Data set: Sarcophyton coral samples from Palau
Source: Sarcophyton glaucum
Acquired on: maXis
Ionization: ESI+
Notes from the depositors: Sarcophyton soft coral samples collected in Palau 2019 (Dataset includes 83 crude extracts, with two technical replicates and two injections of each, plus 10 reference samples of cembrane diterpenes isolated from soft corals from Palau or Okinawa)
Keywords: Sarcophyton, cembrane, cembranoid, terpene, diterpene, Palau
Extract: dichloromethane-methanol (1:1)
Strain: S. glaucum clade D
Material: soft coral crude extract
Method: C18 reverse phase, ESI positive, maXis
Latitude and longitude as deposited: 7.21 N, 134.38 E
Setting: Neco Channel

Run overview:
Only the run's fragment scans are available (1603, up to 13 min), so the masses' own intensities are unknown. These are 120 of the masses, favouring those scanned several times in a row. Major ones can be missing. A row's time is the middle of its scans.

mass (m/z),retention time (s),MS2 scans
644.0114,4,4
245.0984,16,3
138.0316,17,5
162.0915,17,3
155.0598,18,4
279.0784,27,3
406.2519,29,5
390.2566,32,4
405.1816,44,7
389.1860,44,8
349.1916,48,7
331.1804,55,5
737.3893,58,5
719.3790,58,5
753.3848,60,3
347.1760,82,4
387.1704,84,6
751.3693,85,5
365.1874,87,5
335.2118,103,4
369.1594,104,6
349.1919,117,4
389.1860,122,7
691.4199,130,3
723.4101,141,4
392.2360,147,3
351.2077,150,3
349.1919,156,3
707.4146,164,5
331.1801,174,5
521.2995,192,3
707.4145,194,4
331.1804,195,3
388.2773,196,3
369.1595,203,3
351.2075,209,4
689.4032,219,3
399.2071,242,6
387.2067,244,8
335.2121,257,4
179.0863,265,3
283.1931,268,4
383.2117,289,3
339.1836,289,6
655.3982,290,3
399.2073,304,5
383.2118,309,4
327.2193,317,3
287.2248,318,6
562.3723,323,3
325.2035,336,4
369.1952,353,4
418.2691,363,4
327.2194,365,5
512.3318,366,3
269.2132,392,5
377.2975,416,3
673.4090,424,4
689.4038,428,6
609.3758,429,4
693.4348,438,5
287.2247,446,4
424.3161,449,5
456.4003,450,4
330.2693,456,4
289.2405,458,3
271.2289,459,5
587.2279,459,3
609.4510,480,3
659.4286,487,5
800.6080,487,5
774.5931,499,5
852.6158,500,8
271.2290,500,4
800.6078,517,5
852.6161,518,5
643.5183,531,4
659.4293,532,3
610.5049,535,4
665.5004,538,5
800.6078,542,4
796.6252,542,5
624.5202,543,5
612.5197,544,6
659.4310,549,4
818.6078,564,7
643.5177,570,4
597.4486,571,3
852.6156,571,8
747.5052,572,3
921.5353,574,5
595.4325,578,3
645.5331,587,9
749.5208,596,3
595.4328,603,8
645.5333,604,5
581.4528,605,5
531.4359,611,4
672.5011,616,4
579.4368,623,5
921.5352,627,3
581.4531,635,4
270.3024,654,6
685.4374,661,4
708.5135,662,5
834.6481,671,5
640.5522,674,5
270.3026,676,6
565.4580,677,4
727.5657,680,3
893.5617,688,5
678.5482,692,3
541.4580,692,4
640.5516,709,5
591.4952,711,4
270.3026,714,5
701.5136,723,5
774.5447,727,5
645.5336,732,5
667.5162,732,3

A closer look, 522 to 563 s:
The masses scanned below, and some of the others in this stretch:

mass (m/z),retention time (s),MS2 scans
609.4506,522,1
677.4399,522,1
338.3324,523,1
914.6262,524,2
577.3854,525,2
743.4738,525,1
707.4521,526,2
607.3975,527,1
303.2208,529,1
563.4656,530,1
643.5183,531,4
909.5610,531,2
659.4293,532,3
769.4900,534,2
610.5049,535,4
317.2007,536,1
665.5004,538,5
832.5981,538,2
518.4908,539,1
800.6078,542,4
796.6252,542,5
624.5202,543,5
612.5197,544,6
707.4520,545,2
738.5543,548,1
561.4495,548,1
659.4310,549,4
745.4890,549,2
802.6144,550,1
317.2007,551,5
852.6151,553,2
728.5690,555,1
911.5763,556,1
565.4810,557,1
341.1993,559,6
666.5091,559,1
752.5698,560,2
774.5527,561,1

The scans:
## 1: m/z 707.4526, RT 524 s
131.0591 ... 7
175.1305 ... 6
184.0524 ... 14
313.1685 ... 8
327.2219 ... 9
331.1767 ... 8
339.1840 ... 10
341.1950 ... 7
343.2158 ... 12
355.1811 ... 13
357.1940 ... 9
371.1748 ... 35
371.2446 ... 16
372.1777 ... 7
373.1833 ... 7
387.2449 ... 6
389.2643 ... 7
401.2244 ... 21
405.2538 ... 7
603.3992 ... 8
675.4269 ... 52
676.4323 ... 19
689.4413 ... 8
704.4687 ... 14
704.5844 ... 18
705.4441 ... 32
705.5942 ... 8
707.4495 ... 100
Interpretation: Best ion formula, uncertain: C41H64NaO8+. A better scan would help confirm this.

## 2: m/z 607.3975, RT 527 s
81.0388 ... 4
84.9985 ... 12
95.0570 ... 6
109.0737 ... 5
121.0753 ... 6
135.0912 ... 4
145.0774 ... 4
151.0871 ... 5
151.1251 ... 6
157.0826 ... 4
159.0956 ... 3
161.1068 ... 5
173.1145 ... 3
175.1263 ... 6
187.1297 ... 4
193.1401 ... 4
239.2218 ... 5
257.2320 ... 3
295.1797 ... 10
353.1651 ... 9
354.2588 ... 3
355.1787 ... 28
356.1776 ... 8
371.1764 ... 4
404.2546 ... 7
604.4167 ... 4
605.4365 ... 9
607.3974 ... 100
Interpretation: Low-mass fragments fit 161.1068 C10H13N2+, 151.0871 C8H11N2O+, 135.0912 C8H11N2+. No confident formula. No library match.

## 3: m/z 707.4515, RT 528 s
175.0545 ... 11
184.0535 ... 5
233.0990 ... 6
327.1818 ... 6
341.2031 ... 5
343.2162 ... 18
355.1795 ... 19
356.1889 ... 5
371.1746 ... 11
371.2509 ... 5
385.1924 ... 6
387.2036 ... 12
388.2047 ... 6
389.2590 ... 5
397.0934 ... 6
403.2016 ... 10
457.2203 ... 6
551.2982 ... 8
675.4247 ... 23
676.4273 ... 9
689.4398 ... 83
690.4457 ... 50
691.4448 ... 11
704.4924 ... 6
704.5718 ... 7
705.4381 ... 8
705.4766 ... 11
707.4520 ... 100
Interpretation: Likely formula C41H64O8 ([M+Na]+, ion C41H64NaO8+).
Fragment ions:
  707.4520: C41H64NaO8+ (precursor)
  690.4457: C41H63NaO7+•
  689.4398: C41H62NaO7+ (loss of H2O)
  675.4247: C40H60NaO7+ (loss of CH4O)
  551.2982: C31H44NaO7+ (loss of C10H20O)
  457.2203: C24H34NaO7+
  233.0990: C8H18NaO6+

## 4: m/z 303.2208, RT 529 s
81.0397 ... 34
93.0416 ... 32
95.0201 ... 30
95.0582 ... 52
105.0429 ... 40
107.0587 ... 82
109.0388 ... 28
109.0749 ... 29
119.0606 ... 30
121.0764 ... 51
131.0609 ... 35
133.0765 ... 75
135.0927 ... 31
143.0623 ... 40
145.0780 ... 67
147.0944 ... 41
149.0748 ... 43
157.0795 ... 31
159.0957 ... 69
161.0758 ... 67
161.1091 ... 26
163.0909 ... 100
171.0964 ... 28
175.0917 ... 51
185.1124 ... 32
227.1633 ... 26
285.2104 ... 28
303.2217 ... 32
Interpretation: Neutral losses: H2O to 285.2104. No confident formula. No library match.

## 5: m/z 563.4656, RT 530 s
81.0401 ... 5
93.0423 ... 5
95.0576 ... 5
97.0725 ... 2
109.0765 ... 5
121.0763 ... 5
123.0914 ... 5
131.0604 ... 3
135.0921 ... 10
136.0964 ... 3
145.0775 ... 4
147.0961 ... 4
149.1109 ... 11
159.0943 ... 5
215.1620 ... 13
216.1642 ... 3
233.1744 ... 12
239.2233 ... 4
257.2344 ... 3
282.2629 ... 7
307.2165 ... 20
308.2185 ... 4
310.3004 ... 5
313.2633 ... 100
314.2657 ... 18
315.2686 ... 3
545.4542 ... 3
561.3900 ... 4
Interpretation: Low-mass fragments fit 135.0921 C8H11N2+, 123.0914 C7H11N2+. No confident formula. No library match.

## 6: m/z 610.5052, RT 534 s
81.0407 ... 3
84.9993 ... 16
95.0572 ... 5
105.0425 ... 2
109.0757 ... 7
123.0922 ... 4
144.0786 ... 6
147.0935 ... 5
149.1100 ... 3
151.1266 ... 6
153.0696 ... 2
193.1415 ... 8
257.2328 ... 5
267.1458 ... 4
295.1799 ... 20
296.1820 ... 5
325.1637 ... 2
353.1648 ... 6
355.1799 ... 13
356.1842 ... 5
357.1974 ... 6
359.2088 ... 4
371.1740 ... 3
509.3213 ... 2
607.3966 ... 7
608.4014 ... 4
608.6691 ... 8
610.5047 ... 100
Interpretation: Low-mass fragments fit 123.0922 C7H11N2+, 109.0757 C6H9N2+. No confident formula. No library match.

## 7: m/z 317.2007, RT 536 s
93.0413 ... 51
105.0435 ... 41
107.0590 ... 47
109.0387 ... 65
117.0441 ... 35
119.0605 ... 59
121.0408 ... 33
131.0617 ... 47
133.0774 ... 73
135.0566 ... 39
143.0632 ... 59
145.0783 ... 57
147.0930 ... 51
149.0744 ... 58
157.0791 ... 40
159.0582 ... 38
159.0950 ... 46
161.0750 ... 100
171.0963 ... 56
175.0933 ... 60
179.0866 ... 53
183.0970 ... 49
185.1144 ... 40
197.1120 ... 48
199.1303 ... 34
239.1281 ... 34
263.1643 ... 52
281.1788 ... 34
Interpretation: Neutral losses: 2 H2O to 281.1788. Low-mass fragments fit 119.0605 C7H7N2+. No confident formula. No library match.

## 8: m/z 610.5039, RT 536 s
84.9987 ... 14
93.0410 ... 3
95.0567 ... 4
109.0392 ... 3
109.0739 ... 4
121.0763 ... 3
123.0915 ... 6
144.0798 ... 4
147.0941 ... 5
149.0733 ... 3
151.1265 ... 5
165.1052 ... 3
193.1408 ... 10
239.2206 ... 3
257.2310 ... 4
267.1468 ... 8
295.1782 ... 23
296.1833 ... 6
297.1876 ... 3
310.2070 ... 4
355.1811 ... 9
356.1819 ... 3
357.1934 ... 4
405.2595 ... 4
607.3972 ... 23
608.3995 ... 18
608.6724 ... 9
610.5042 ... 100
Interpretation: Low-mass fragments fit 123.0915 C7H11N2+, 109.0392 C5H5N2O+. No confident formula. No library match.

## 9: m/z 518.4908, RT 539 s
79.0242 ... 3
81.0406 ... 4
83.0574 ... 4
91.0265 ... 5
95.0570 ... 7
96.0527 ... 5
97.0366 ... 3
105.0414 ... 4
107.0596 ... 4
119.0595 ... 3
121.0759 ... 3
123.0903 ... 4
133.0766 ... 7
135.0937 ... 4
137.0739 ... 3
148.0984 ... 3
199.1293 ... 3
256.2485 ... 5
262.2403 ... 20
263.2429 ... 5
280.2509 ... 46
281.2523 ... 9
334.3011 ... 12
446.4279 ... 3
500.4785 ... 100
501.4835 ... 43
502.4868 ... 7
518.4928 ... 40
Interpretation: Neutral losses: H2O to 500.4785. No confident formula. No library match.

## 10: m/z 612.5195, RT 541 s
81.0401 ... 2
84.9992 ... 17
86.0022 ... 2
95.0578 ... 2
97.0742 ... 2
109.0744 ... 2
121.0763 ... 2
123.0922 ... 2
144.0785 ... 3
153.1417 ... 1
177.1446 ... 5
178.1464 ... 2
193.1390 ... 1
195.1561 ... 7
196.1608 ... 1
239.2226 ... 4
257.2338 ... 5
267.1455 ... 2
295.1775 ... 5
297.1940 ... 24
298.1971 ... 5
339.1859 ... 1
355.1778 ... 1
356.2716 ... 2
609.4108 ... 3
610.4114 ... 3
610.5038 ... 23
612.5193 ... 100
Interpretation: Low-mass fragments fit 123.0922 C7H11N2+. No confident formula. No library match.

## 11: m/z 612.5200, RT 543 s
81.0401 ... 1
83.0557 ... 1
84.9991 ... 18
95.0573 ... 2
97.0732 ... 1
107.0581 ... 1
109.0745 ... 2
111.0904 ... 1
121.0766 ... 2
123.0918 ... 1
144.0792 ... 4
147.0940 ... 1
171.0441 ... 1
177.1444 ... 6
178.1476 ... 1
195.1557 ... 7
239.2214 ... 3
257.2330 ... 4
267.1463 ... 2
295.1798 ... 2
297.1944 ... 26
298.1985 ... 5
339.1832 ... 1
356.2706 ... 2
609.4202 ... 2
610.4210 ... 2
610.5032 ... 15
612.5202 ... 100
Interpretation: Low-mass fragments fit 123.0918 C7H11N2+. No confident formula. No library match.

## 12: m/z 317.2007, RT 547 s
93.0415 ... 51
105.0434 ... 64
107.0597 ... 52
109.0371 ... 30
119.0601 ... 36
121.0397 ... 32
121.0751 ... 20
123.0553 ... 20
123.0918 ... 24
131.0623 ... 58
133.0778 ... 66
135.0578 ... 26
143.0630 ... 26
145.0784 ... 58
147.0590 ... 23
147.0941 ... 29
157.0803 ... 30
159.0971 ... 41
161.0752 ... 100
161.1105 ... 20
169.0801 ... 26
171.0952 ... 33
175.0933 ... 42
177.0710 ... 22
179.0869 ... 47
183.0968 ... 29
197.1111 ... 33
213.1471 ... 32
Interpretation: Low-mass fragments fit 123.0918 C7H11N2+, 119.0601 C7H7N2+. No confident formula. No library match.

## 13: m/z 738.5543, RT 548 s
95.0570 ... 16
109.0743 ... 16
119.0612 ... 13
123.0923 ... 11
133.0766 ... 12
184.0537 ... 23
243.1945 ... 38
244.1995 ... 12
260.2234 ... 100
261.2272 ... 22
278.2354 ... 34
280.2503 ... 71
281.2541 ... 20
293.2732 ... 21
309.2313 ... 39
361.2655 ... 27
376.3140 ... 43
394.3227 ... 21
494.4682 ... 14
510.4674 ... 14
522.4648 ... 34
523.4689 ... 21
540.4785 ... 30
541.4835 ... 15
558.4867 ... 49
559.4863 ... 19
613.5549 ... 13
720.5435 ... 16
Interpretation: Neutral losses: H2O to 720.5435. No confident formula. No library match.

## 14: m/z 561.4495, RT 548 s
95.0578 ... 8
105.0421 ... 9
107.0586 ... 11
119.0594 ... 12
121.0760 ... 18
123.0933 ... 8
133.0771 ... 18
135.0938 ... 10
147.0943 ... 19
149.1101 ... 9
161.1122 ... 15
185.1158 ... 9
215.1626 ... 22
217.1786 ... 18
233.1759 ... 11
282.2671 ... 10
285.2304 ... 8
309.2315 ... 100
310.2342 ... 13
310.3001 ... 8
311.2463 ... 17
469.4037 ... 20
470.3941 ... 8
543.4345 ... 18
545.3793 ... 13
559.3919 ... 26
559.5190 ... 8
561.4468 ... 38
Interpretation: No confident formula. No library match.

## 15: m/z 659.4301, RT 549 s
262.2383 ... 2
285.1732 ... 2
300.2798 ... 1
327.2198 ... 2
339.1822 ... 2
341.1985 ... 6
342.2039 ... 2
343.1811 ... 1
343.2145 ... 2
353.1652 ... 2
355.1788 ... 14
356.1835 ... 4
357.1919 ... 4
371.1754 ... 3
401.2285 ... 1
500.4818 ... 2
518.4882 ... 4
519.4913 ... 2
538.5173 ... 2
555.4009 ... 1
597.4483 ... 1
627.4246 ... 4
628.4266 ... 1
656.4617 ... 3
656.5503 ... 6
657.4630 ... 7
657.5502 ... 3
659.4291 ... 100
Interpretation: No confident formula. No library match.

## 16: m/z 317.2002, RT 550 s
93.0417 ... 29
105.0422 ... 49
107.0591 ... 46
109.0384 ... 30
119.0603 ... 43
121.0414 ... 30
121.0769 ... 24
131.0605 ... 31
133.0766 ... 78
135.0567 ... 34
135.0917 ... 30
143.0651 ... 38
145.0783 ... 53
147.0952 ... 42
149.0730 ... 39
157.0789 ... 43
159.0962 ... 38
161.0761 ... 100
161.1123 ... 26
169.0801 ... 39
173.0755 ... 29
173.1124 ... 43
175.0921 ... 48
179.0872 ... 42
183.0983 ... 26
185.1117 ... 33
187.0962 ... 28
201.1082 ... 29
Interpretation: Low-mass fragments fit 135.0917 C8H11N2+, 119.0603 C7H7N2+. No confident formula. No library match.

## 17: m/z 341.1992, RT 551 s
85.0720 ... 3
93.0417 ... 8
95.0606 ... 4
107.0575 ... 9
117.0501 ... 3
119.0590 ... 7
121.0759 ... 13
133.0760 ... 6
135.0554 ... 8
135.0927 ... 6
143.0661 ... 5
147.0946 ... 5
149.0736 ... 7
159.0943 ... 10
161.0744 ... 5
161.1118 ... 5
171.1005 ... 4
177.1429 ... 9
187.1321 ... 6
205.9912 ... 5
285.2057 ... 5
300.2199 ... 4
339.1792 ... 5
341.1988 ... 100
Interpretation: Low-mass fragments fit 95.0606 C5H7N2+. No confident formula. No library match.

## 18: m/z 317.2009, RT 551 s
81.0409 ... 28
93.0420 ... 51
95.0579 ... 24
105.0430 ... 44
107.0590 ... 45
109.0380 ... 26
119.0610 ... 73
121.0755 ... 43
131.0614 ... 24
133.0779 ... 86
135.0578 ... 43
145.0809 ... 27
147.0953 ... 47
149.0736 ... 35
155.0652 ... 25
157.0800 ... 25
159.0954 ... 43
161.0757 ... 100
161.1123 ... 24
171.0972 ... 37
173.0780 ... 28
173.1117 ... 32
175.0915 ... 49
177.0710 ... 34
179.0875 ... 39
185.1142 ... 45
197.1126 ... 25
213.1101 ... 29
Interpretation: No confident formula. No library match.

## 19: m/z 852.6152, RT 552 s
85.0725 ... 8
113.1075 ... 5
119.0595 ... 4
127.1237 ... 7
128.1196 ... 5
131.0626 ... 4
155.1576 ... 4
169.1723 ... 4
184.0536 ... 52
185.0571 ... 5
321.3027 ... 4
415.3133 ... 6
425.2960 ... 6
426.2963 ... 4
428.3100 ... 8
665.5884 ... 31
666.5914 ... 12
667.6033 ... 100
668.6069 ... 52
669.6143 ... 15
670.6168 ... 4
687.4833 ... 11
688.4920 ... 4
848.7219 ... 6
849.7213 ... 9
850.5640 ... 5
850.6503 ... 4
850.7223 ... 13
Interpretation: Best ion formula, uncertain: C48H87NO9P+.

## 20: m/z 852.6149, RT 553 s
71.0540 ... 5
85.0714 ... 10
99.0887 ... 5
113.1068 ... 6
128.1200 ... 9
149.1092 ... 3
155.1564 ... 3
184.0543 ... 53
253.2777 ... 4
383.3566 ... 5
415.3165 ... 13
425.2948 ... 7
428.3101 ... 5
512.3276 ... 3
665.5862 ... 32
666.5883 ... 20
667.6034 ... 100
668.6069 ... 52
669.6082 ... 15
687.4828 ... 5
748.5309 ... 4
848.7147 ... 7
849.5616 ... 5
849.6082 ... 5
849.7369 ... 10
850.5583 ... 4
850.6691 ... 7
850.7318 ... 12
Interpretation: Best ion formula, uncertain: C48H87NO9P+.

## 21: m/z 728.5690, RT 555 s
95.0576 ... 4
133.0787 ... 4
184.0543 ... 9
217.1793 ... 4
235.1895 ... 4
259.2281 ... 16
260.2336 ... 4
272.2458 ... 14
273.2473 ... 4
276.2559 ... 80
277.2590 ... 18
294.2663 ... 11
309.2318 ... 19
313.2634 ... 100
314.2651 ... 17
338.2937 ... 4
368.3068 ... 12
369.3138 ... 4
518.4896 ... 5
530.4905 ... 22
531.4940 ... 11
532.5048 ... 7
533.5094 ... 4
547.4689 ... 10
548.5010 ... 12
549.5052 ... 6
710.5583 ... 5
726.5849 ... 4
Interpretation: Best ion formula, uncertain: C41H78NO9+. A better scan would help confirm this.

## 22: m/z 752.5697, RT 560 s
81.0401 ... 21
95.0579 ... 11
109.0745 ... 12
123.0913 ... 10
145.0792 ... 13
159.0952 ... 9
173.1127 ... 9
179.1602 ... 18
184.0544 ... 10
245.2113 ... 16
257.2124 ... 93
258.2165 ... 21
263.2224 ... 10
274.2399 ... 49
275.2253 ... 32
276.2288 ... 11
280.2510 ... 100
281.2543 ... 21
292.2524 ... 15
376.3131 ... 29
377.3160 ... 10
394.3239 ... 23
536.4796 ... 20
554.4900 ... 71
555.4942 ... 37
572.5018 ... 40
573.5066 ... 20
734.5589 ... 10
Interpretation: Best ion formula, uncertain: C43H78NO9+. This ion alone may not settle the call.

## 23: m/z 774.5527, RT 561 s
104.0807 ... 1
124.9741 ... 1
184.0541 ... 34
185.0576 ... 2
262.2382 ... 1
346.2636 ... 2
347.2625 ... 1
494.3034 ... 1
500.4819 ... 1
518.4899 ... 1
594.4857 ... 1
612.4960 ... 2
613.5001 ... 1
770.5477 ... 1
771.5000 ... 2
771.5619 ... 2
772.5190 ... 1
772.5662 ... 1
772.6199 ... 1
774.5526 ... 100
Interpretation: Best ion formula, uncertain: C43H77NNaO9+. A better scan would help confirm this.

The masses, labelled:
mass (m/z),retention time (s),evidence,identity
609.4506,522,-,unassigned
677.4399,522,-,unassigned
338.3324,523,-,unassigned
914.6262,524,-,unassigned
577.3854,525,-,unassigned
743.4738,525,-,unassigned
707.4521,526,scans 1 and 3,probably C41H64O8 [M+Na]+
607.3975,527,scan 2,unassigned
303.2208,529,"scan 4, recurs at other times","unassigned (perhaps background, or a peak's tail)"
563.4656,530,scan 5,unassigned
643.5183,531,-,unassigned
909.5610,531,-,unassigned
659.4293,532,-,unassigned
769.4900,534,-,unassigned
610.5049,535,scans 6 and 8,unassigned
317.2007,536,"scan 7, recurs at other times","unassigned (perhaps background, or a peak's tail)"
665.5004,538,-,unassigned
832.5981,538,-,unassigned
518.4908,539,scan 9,unassigned
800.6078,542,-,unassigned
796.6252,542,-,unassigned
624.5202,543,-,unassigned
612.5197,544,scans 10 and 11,unassigned
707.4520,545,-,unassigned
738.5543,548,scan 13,unassigned
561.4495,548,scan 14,unassigned
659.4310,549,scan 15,unassigned
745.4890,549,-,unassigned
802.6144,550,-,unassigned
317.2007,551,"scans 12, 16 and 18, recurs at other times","unassigned (perhaps background, or a peak's tail)"
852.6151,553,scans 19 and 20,tentatively C48H87NO9P+
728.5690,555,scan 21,tentatively C41H78NO9+
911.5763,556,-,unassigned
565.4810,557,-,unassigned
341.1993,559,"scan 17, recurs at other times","unassigned (perhaps background, or a peak's tail)"
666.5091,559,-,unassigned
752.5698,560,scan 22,tentatively C43H78NO9+
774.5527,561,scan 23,tentatively C43H77NNaO9+